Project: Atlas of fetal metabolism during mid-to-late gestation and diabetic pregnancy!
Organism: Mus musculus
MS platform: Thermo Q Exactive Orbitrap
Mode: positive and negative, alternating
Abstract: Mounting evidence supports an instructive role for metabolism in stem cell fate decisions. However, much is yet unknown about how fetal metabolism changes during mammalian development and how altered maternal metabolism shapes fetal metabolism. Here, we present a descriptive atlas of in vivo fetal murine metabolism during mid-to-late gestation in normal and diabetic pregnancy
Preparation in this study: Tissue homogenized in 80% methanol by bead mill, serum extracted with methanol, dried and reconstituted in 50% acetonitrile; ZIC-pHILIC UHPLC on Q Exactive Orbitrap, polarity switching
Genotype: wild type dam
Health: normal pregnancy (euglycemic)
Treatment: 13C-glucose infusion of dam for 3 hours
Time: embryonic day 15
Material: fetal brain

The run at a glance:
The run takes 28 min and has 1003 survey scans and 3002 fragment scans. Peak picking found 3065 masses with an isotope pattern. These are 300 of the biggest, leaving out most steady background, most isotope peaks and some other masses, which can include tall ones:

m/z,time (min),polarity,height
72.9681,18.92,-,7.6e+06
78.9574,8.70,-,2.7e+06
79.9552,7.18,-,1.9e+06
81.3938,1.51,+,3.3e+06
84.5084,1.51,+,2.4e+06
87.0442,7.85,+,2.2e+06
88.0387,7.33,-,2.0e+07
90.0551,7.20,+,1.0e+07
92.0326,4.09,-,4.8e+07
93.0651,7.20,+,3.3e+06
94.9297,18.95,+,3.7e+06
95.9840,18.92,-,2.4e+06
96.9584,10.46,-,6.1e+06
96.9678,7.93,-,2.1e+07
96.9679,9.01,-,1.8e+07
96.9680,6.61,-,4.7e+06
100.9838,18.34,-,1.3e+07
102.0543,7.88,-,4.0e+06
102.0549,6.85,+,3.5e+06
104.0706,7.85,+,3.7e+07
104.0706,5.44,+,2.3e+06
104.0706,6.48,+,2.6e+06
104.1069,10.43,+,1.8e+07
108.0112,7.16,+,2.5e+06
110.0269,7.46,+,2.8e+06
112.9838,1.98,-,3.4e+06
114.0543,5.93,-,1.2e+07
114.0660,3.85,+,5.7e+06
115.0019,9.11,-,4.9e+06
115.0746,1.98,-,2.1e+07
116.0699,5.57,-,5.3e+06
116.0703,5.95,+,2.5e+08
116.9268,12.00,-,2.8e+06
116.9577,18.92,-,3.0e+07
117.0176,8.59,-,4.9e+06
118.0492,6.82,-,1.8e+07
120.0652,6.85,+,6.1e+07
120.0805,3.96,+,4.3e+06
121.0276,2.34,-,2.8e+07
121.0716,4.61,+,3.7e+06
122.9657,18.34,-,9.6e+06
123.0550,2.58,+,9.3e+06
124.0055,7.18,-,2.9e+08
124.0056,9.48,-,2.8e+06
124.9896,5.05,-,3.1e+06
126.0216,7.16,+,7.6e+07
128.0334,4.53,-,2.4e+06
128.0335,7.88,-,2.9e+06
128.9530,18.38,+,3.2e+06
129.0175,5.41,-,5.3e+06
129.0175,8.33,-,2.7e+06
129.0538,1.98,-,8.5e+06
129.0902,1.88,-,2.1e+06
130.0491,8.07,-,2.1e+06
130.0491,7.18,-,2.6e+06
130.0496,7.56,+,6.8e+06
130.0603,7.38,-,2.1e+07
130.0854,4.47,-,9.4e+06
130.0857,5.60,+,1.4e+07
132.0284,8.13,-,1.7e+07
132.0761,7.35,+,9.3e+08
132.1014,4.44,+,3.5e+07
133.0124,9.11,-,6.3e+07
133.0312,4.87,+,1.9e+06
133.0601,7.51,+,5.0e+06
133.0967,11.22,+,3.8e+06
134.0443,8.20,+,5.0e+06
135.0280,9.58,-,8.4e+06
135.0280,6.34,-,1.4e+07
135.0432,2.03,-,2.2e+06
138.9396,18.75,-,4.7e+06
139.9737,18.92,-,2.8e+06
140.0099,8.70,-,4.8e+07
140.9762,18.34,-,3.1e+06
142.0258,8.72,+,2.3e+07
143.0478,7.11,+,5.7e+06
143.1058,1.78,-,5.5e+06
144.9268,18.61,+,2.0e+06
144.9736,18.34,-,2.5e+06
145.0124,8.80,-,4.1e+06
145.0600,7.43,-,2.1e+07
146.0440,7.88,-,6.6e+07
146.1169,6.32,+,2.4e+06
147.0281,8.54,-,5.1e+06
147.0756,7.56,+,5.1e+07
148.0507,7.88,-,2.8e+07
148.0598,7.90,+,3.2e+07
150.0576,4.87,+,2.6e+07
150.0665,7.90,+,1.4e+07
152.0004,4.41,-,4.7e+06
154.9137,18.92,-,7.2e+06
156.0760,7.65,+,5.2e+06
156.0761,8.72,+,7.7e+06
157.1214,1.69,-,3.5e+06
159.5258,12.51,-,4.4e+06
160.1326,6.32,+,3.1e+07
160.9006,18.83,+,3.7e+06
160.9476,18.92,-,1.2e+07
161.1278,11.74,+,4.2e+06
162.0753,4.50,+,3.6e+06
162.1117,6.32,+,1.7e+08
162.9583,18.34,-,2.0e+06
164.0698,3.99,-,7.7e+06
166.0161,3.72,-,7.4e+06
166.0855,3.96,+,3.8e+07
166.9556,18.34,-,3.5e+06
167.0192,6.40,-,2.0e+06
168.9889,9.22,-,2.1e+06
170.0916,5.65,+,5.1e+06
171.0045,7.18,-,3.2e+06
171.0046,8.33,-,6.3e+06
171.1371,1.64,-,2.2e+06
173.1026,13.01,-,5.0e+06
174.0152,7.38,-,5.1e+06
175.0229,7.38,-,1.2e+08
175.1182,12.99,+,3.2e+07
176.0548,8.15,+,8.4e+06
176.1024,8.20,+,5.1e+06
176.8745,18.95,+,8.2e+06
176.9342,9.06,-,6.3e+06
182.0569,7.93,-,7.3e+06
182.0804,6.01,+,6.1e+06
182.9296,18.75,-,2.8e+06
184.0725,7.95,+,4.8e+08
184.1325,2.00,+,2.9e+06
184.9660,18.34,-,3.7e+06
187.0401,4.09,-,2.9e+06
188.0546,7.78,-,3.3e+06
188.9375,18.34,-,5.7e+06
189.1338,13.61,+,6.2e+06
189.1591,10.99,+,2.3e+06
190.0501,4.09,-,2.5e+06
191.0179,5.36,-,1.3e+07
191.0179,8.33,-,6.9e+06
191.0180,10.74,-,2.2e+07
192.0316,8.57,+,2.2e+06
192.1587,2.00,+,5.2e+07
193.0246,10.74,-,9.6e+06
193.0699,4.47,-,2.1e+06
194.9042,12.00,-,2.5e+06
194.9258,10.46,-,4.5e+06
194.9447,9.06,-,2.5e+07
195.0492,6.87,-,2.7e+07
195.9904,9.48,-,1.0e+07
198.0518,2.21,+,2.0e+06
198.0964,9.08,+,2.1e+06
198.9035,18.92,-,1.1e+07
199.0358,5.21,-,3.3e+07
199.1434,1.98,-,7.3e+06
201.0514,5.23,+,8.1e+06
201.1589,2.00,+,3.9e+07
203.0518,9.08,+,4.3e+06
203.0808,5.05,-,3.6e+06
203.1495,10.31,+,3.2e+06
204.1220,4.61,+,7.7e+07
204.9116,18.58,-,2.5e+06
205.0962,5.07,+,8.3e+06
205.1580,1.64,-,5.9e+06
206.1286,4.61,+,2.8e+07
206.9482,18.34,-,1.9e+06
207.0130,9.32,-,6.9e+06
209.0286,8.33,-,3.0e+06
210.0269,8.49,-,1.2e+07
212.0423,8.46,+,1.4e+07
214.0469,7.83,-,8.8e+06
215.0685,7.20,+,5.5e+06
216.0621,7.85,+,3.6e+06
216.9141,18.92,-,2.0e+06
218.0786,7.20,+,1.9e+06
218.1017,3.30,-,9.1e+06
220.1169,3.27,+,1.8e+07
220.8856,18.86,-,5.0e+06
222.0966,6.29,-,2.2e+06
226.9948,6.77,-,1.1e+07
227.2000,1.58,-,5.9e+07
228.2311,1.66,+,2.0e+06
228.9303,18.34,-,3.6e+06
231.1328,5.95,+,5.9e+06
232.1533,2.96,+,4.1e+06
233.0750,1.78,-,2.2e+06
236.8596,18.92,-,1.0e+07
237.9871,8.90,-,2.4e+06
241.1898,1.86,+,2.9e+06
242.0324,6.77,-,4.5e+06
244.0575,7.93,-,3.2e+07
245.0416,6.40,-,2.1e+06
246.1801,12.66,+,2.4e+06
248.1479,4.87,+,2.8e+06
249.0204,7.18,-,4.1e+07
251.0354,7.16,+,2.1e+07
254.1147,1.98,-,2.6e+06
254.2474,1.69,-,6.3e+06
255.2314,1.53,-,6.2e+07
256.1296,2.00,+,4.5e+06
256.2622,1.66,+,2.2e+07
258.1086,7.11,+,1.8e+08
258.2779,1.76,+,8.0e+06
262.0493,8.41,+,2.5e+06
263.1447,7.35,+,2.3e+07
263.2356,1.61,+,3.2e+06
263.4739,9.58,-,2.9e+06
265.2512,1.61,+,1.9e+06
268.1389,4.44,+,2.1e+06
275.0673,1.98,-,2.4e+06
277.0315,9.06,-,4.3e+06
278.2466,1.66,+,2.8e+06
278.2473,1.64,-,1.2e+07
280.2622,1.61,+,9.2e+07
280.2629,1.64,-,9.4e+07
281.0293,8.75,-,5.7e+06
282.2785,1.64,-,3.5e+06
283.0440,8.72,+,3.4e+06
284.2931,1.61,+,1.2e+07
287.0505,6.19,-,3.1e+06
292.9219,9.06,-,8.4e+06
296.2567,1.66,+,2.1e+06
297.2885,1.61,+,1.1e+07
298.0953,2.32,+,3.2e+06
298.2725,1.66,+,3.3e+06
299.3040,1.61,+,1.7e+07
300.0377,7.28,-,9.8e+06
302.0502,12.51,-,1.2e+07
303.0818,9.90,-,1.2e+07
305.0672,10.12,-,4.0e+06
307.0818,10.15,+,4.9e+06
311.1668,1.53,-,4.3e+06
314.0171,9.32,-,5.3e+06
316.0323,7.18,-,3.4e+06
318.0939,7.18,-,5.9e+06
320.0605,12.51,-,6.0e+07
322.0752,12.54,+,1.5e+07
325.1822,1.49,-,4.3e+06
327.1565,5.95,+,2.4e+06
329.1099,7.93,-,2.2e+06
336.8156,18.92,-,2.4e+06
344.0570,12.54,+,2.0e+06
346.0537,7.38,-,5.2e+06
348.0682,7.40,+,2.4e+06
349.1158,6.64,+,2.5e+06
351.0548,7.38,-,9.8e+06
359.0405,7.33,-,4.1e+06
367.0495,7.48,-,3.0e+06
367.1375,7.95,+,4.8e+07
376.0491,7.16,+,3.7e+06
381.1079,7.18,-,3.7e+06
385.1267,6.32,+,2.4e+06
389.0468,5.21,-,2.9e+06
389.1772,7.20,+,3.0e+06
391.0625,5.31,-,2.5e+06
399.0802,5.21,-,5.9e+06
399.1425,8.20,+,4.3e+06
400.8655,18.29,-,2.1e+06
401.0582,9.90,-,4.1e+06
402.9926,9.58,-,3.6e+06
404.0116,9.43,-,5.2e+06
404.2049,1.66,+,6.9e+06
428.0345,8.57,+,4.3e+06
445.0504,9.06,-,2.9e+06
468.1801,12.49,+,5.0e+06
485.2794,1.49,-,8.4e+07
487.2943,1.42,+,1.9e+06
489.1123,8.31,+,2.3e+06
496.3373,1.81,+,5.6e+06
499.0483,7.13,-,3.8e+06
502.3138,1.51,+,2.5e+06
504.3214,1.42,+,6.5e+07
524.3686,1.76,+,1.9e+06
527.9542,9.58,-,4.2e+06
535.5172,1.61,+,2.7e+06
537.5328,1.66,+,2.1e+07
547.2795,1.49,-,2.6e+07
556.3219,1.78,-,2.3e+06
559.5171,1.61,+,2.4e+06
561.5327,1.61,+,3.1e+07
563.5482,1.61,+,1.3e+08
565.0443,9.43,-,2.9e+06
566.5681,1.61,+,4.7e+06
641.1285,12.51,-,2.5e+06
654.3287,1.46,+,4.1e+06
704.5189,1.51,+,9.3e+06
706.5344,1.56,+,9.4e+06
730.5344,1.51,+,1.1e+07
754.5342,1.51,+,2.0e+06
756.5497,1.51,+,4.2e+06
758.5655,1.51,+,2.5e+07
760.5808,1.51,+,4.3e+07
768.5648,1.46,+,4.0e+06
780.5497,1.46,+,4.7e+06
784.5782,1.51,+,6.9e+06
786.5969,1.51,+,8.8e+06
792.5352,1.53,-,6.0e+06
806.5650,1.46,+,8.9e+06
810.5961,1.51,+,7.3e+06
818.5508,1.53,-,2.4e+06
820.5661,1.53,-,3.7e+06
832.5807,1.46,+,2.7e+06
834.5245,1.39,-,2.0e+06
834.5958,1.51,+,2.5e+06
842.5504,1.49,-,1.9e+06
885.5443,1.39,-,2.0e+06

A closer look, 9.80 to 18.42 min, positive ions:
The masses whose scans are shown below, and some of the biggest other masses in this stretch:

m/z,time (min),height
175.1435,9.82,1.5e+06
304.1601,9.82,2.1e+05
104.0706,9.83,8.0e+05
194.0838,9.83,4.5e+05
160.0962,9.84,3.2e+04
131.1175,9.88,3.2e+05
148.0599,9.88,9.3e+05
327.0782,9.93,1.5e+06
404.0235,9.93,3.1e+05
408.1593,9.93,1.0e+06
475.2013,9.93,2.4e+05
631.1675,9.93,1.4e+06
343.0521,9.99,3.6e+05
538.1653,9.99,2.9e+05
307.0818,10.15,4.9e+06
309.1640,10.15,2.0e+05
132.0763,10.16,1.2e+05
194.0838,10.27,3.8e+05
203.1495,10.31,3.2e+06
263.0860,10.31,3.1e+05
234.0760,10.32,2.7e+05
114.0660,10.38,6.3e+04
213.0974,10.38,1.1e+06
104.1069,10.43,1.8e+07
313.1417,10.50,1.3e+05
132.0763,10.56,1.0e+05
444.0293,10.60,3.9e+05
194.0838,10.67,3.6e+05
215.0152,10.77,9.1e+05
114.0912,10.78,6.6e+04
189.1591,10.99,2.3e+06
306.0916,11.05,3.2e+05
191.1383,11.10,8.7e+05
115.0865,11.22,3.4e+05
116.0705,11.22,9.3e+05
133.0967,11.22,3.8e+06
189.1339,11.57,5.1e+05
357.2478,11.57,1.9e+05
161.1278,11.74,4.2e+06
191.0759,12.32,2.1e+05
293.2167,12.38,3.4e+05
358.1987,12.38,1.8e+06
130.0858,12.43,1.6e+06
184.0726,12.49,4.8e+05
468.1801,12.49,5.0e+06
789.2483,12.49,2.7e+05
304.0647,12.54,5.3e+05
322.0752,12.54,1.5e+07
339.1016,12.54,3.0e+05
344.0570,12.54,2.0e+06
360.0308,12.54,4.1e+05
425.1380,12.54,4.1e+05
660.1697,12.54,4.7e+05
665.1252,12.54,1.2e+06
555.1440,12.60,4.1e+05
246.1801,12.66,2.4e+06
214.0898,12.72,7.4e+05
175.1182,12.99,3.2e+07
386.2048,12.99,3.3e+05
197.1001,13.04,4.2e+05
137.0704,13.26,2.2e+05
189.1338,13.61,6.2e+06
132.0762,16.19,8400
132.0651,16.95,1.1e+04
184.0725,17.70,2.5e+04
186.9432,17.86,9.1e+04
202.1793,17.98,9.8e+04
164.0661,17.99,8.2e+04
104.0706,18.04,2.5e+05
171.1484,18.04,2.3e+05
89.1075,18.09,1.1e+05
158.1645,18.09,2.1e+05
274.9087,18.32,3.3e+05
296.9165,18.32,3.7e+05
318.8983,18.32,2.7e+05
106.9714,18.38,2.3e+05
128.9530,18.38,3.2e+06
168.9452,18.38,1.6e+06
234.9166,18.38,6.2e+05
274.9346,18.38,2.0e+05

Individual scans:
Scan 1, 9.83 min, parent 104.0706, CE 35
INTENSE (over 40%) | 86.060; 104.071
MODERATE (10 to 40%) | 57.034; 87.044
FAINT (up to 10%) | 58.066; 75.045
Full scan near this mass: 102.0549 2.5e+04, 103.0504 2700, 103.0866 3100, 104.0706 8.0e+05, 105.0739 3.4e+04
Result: [M+H]+ of C4H9NO2; best candidate, uncertain: 3-aminoisobutanoic acid, CC(CN)C(=O)O.
Possible structures for C4H9NO2 [M+H]+ (probability):
3-aminoisobutanoic acid, CC(CN)C(=O)O, p=61%
other, p=39%
Peaks:
57.034 C3H5O+
58.066 C3H8N+
75.045 C3H7O2+
86.060 C4H8NO+
87.044 C4H7O2+
104.071 precursor

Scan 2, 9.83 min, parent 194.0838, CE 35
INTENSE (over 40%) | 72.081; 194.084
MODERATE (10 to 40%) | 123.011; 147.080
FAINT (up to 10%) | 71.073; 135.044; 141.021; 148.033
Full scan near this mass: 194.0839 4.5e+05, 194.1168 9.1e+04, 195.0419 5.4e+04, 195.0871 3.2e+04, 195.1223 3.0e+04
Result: Tentative composition C7H16NO3S+.
Peaks:
72.081 C4H10N+
123.011 C3H7O3S+
194.084 precursor

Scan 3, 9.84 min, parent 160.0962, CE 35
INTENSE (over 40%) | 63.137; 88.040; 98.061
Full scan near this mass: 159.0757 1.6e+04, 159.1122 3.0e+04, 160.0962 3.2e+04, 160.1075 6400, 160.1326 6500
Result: Ion formula C7H14NO3+; adduct and structure open. A better scan would help confirm this.
Possible structures for C7H13NO3 [M+H]+ (probability):
3-[2-(2-hydroxyethoxy)ethoxy]propanenitrile, N#CCCOCCOCCO, p=26%
1,4,9-trioxa-8-azaspiro[4.6]undecane, C1CC2(CCON1)OCCO2, p=8%
other, p=66%
Peaks:
88.040 C3H6NO2+
98.061 C5H8NO+

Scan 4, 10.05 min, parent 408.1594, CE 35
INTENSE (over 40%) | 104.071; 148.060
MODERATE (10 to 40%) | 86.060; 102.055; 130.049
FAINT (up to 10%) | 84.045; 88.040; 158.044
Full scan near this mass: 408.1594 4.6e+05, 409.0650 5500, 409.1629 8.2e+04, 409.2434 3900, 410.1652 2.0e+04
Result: Tentative composition C15H26N3O10+. This ion alone may not settle the call.
Peaks:
84.045 C4H6NO+
86.060 C4H8NO+
88.040 C3H6NO2+
102.055 C4H8NO2+
104.071 C4H10NO2+
130.049 C5H8NO3+
148.060 C5H10NO4+
158.044 C6H8NO4+

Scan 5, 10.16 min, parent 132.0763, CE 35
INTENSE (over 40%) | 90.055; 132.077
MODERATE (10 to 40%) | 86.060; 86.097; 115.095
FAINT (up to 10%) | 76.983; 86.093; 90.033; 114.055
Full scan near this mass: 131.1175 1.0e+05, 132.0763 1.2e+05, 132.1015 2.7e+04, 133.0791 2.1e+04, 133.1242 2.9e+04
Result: Fragments with one fitting formula: 90.055 C3H8NO2+, 86.060 C4H8NO+.

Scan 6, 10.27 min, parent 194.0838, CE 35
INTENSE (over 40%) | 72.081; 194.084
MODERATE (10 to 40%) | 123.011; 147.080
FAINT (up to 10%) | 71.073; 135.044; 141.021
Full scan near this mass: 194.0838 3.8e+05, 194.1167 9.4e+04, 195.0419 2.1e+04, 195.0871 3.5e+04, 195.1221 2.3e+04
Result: Tentative composition C7H16NO3S+.
Peaks:
72.081 C4H10N+
123.011 C3H7O3S+
194.084 precursor

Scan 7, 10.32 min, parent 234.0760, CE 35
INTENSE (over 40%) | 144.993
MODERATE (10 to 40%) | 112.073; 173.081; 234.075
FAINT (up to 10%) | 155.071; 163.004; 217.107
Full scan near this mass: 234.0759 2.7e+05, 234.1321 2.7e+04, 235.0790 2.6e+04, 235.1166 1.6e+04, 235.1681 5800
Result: [M+Na]+ of C7H17NO4S; best candidate, uncertain: C[N+](C)(CCO)CCCS(=O)(=O)[O-]. Likely class: Organic sulfonic acids and derivatives.
Possible structures for C7H17NO4S [M+Na]+ (probability):
C[N+](C)(CCO)CCCS(=O)(=O)[O-], p=59%
other, p=41%
Peaks:
112.073 C4H11NNaO+
144.993 C3H6NaO3S+
163.004 C3H8NaO4S+
234.075 precursor

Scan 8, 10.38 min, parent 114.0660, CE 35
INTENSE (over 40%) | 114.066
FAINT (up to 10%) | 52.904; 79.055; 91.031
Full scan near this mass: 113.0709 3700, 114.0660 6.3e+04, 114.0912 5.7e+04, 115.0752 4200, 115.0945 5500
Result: Tentative composition C4H8N3O+. The spectrum may be mixed.

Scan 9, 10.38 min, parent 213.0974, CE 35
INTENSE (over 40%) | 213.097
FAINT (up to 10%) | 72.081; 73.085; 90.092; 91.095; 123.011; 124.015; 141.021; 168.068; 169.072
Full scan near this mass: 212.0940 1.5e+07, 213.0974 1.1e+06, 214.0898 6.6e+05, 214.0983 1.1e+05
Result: Ion formula C7H18NO4S+; adduct and structure open. Likely class: Organic sulfonic acids and derivatives. What was isolated is the M+1 isotope of that ion.

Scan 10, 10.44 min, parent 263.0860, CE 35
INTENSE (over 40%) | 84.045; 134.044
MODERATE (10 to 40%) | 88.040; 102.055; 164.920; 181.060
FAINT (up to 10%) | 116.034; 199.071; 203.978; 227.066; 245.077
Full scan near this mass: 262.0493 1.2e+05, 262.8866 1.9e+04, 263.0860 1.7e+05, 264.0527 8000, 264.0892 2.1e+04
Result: Likely NC(CCC(=O)O)C(=O)NC(CC(=O)O)C(=O)O or a close isomer (C9H14N2O7, [M+H]+). Likely class: Carboxylic acids and derivatives.
Peaks:
84.045 C4H6NO+
88.040 C3H6NO2+
102.055 C4H8NO2+
116.034 C4H6NO3+
134.044 C4H8NO4+
181.060 C8H9N2O3+
199.071 C8H11N2O4+
227.066 C9H11N2O5+
245.077 C9H13N2O6+

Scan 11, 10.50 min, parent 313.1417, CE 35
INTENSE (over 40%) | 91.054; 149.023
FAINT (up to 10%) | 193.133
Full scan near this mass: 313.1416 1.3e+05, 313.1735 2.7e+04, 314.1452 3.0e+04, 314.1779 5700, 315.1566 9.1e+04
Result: Likely Benzyl butyl phthalate, CCCCOC(=O)c1ccccc1C(=O)OCc1ccccc1 or a close isomer (C19H20O4, [M+H]+). Likely class: Benzene and substituted derivatives.
Peaks:
91.054 C7H7+
149.023 C8H5O3+

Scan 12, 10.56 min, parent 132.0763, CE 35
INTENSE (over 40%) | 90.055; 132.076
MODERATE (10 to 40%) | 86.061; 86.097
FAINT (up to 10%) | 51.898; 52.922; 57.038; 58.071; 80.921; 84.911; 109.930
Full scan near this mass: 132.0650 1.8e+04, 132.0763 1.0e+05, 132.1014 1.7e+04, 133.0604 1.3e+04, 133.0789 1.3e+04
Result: Fragments with one fitting formula: 90.055 C3H8NO2+, 86.061 C4H8NO+.

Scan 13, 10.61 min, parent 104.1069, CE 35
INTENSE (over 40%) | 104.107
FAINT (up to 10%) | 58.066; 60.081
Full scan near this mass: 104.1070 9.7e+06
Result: Tentative composition C5H14NO+.
Peaks:
58.066 C3H8N+
60.081 C3H10N+
104.107 precursor

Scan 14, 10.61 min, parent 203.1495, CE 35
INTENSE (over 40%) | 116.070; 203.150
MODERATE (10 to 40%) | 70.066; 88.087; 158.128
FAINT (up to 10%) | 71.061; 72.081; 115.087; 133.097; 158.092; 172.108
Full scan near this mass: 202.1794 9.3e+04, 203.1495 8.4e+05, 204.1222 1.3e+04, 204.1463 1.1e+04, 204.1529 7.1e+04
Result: [M+H]+ of C8H18N4O2; best candidate, uncertain: Symmetric dimethylarginine, CN=C(NC)NCCCC(N)C(=O)O. Likely class: Carboxylic acids and derivatives.
Possible structures for C8H18N4O2 [M+H]+ (probability):
Symmetric dimethylarginine, CN=C(NC)NCCCC(N)C(=O)O, p=53%
N,N-dimethylarginine, [H]N=C(NCCCC(N)C(=O)O)N(C)C, p=12%
other, p=35%
Peaks:
70.066 C4H8N+
71.061 C3H7N2+
72.081 C4H10N+
88.087 C3H10N3+
115.087 C5H11N2O+
116.070 C5H10NO2+
133.097 C5H13N2O2+
158.092 C6H12N3O2+
158.128 C7H16N3O+
172.108 C7H14N3O2+
203.150 precursor

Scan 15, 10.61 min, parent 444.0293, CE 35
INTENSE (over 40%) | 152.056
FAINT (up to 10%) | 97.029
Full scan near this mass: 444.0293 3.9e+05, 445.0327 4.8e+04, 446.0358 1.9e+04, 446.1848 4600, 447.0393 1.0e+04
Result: Likely Guanosine diphosphate, Nc1nc(=O)c2ncn(C3OC(COP(=O)(O)OP(=O)(O)O)C(O)C3O)c2[nH]1 (C10H15N5O11P2, [M+H]+). Likely class: Purine nucleotides.
Possible structures for C10H15N5O11P2 [M+H]+ (probability):
Guanosine diphosphate, Nc1nc(=O)c2ncn(C3OC(COP(=O)(O)OP(=O)(O)O)C(O)C3O)c2[nH]1, p=74%
other, p=26%
Peaks:
97.029 C5H5O2+

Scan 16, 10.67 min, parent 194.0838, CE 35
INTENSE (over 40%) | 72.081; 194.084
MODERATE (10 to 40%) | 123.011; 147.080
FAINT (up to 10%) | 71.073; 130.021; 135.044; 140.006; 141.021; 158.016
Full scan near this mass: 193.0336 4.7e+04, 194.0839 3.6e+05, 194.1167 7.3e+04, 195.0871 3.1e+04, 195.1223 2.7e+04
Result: Tentative composition C7H16NO3S+.
Peaks:
72.081 C4H10N+
123.011 C3H7O3S+
194.084 precursor

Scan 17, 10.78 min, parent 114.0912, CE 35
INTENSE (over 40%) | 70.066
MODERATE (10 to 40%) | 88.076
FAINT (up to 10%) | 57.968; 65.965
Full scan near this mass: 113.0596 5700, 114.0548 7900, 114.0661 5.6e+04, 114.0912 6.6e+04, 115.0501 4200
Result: Ion C6H12NO+, likely [M+H]+ of C6H11NO; structure open.
Possible structures for C6H11NO [M+H]+ (probability):
2,4,5-trimethyl-2,5-dihydro-1,3-oxazole, CC1=NC(C)OC1C, p=14%
other, p=86%
Peaks:
70.066 C4H8N+
88.076 C4H10NO+

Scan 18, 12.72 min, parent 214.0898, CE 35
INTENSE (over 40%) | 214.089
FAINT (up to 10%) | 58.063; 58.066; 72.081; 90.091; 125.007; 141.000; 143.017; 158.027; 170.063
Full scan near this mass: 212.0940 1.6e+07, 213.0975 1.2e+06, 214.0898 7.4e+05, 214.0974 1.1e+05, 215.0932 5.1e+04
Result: Tentative composition C7H18NO4S+. What was isolated is the M+2 isotope of that ion.

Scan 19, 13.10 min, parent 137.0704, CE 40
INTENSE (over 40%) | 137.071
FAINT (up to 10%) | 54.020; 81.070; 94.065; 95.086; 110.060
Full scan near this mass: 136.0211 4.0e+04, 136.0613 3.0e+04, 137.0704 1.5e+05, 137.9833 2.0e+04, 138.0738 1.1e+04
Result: Ion C7H9N2O+, likely [M]+ of C7H9N2O; structure open. Likely class: Pyridines and derivatives.
Possible structures for C7H9N2O [M]+ (probability):
1-Methylnicotinamide, C[n+]1cccc(C(N)=O)c1, p=44%
other, p=56%
Peaks:
81.070 C6H9+
94.065 C6H8N+
110.060 C6H8NO+
137.071 precursor

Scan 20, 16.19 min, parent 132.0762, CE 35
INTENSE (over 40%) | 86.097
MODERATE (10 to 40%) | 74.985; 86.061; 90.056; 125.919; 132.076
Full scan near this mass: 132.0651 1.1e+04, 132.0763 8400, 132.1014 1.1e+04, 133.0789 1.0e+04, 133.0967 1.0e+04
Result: Fragments with one fitting formula: 90.056 C3H8NO2+, 86.061 C4H8NO+. The spectrum may be mixed.

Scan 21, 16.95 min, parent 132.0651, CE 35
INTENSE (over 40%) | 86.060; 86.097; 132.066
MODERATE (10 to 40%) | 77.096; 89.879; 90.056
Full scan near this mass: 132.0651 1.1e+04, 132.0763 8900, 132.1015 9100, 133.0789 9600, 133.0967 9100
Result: Ion C5H10NO3+, likely [M+H]+ of C5H9NO3; structure open. The spectrum may be mixed.

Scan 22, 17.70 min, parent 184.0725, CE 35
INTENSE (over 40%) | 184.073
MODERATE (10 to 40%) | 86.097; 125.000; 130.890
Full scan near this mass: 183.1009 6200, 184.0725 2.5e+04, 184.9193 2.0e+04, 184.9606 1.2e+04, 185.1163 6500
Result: Tentative composition C5H15NO4P+. Likely class: Organic phosphoric acids and derivatives.
Peaks:
86.097 C5H12N+
125.000 C2H6O4P+
184.073 precursor

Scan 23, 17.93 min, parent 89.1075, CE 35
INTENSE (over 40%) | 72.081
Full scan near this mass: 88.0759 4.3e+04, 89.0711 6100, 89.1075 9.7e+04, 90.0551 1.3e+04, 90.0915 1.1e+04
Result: Likely Putrescine, NCCCCN (C4H12N2, [M+H]+). Likely class: Organonitrogen compounds. A better scan would help confirm this.
Possible structures for C4H12N2 [M+H]+ (probability):
Putrescine, NCCCCN, p=85%
other, p=15%
Peaks:
72.081 C4H10N+

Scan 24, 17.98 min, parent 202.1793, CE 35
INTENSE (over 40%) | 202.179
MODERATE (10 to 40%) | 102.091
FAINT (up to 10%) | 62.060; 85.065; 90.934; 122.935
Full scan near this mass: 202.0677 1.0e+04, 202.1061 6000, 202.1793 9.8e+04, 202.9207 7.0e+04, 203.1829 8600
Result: [M+H]+ of C11H23NO2; best candidate, uncertain: 4-Hydroxy-1-(2-hydroxyethyl)-2,2,6,6-tetramethylpiperidine, CC1(C)CC(O)CC(C)(C)N1CCO.
Possible structures for C11H23NO2 [M+H]+ (probability):
4-Hydroxy-1-(2-hydroxyethyl)-2,2,6,6-tetramethylpiperidine, CC1(C)CC(O)CC(C)(C)N1CCO, p=65%
other, p=35%
Peaks:
62.060 C2H8NO+
85.065 C5H9O+
102.091 C5H12NO+
202.179 precursor

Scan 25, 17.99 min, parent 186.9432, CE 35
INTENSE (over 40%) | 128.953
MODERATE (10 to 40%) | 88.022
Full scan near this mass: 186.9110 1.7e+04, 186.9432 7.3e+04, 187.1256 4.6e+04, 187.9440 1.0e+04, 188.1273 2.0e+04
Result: Likely inorganic or metal-containing ion. The spectrum may be mixed.

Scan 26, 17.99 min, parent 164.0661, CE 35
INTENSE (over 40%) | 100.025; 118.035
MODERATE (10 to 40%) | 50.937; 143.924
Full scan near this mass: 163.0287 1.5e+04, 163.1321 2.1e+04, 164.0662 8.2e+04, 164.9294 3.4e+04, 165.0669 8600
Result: Reads as magnesium adduct ion (MgC6H10N3O+). A better scan would help confirm this.

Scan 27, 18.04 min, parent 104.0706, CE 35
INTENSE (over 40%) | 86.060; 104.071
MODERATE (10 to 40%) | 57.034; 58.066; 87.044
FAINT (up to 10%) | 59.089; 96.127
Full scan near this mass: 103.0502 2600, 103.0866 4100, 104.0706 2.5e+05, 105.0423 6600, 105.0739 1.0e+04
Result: [M+H]+ of C4H9NO2; best candidate, uncertain: 3-aminoisobutanoic acid, CC(CN)C(=O)O.
Possible structures for C4H9NO2 [M+H]+ (probability):
3-aminoisobutanoic acid, CC(CN)C(=O)O, p=62%
other, p=38%
Peaks:
57.034 C3H5O+
58.066 C3H8N+
86.060 C4H8NO+
87.044 C4H7O2+
104.071 precursor

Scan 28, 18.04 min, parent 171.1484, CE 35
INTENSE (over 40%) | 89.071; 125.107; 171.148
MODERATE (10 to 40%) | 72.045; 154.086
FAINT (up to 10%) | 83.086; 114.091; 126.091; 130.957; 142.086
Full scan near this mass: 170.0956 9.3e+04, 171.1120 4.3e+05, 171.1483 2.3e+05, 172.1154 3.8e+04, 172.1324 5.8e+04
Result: Ion C9H19N2O+, likely [M+H]+ of C9H18N2O; structure open. The spectrum may be mixed.
Peaks:
72.045 C3H6NO+
83.086 C6H11+
89.071 C3H9N2O+
114.091 C6H12NO+
125.107 C7H13N2+
126.091 C7H12NO+
171.148 precursor

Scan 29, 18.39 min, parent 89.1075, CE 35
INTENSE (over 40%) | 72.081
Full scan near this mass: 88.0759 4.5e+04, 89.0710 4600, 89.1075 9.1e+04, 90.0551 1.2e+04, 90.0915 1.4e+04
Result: Likely Putrescine, NCCCCN (C4H12N2, [M+H]+). Likely class: Organonitrogen compounds. A better scan would help confirm this.
Possible structures for C4H12N2 [M+H]+ (probability):
Putrescine, NCCCCN, p=85%
other, p=15%
Peaks:
72.081 C4H10N+

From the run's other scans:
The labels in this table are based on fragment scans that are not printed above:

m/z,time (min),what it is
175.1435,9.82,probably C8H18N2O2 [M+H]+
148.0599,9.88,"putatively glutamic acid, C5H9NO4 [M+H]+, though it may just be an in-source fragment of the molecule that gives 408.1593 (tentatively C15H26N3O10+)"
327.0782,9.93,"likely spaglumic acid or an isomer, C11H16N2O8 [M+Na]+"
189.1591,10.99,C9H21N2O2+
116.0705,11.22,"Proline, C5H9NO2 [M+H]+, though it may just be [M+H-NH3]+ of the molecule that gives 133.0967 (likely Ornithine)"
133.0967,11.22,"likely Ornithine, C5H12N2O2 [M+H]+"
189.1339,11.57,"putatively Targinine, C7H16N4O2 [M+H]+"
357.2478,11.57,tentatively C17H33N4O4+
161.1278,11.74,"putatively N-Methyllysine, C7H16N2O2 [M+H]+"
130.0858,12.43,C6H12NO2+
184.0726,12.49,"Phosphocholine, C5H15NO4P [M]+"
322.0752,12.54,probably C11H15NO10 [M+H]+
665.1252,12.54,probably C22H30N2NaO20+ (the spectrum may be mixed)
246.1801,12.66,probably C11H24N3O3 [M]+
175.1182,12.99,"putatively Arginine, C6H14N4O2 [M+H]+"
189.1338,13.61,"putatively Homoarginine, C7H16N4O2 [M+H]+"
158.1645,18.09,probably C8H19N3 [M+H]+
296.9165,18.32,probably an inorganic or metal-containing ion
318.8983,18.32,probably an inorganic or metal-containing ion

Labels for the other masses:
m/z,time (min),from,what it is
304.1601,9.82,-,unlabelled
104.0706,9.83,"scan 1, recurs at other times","tentatively 3-aminoisobutanoic acid, C4H9NO2 [M+H]+ (perhaps background, or a peak's tail)"
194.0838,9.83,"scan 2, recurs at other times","tentatively C7H16NO3S+ (perhaps background, or a peak's tail)"
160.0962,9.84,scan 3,probably C7H14NO3+
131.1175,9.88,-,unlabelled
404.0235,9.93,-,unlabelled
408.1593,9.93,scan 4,tentatively C15H26N3O10+
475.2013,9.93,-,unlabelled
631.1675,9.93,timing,probably [2M+Na]+ of the molecule that gives 327.0782 (likely spaglumic acid or an isomer)
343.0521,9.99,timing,probably [M+K]+ of the molecule that gives 327.0782 (likely spaglumic acid or an isomer)
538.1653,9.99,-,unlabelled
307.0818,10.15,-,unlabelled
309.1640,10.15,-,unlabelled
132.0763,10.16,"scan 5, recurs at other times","unlabelled (perhaps background, or a peak's tail)"
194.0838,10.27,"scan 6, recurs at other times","tentatively C7H16NO3S+ (perhaps background, or a peak's tail)"
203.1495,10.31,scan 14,"tentatively Symmetric dimethylarginine, C8H18N4O2 [M+H]+"
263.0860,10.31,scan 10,"likely NC(CCC(=O)O)C(=O)NC(CC(=O)O)C(=O)O or an isomer, C9H14N2O7 [M+H]+"
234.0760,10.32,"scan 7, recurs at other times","tentatively C[N+](C)(CCO)CCCS(=O)(=O)[O-], C7H17NO4S [M+Na]+, usually a lab contaminant (perhaps background, or a peak's tail)"
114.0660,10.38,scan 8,tentatively C4H8N3O+ (the spectrum may be mixed)
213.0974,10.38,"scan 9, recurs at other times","perhaps an isotope peak of C7H18NO4S+ (perhaps background, or a peak's tail)"
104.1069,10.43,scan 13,tentatively C5H14NO+
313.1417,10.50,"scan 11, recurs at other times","likely Benzyl butyl phthalate or an isomer, C19H20O4 [M+H]+, usually a lab contaminant (perhaps background, or a peak's tail)"
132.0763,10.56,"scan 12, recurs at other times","unlabelled (perhaps background, or a peak's tail)"
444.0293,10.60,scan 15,"likely Guanosine diphosphate, C10H15N5O11P2 [M+H]+"
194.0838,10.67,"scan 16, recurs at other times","tentatively C7H16NO3S+ (perhaps background, or a peak's tail)"
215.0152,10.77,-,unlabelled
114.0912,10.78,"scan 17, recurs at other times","probably C6H11NO [M+H]+ (perhaps background, or a peak's tail)"
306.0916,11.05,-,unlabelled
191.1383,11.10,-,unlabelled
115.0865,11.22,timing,probably [M+H-H2O]+ of the molecule that gives 133.0967 (likely Ornithine)
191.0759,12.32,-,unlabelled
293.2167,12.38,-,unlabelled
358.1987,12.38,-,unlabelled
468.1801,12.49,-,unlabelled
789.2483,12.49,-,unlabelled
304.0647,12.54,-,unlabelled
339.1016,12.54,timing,probably [M+NH4]+ of the molecule that gives 322.0752 (C11H15NO10)
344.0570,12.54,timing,probably [M+Na]+ of the molecule that gives 322.0752 (C11H15NO10)
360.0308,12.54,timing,probably [M+K]+ of the molecule that gives 322.0752 (C11H15NO10)
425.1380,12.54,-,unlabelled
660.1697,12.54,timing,probably [2M+NH4]+ of the molecule that gives 322.0752 (C11H15NO10)
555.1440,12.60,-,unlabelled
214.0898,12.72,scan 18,perhaps an isotope peak of C7H18NO4S+
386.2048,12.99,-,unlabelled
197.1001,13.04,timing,probably [M+Na]+ of the molecule that gives 175.1182 (putatively Arginine)
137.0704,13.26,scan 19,probably C7H9N2O [M]+
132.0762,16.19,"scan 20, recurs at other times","unlabelled (perhaps background, or a peak's tail)"
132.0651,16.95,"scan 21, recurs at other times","probably C5H9NO3 [M+H]+ (the spectrum may be mixed) (perhaps background, or a peak's tail)"
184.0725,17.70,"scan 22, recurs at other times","tentatively C5H15NO4P+ (perhaps background, or a peak's tail)"
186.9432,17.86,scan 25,probably an inorganic or metal-containing ion
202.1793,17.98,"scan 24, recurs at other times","tentatively 4-Hydroxy-1-(2-hydroxyethyl)-2,2,6,6-tetramethylpiperidine, C11H23NO2 [M+H]+, usually a lab contaminant (perhaps background, or a peak's tail)"
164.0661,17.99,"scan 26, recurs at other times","probably a magnesium adduct ion (perhaps background, or a peak's tail)"
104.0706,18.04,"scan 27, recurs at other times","tentatively 3-aminoisobutanoic acid, C4H9NO2 [M+H]+ (perhaps background, or a peak's tail)"
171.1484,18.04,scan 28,probably C9H18N2O [M+H]+ (the spectrum may be mixed)
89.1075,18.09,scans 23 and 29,"likely Putrescine, C4H12N2 [M+H]+"
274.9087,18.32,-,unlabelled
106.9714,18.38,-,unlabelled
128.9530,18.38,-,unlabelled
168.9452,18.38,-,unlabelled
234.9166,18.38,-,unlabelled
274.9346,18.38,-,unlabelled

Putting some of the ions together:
- At 9.93 min, 3 masses probably come from one molecule, likely spaglumic acid or an isomer (C11H16N2O8): 327.0782 [M+Na]+, 343.0521 [M+K]+ and 631.1675 [2M+Na]+.
- At 11.22 min, 2 masses probably come from one molecule, likely Ornithine (C5H12N2O2): 133.0967 [M+H]+ and 115.0865 [M+H-H2O]+.
- At 12.54 min, 5 masses probably come from one molecule, C11H15NO10: 322.0752 [M+H]+, 344.0570 [M+Na]+, 339.1016 [M+NH4]+, 360.0308 [M+K]+ and 660.1697 [2M+NH4]+.
- At 12.99 min, 2 masses probably come from one molecule, putatively Arginine (C6H14N4O2): 175.1182 [M+H]+ and 197.1001 [M+Na]+.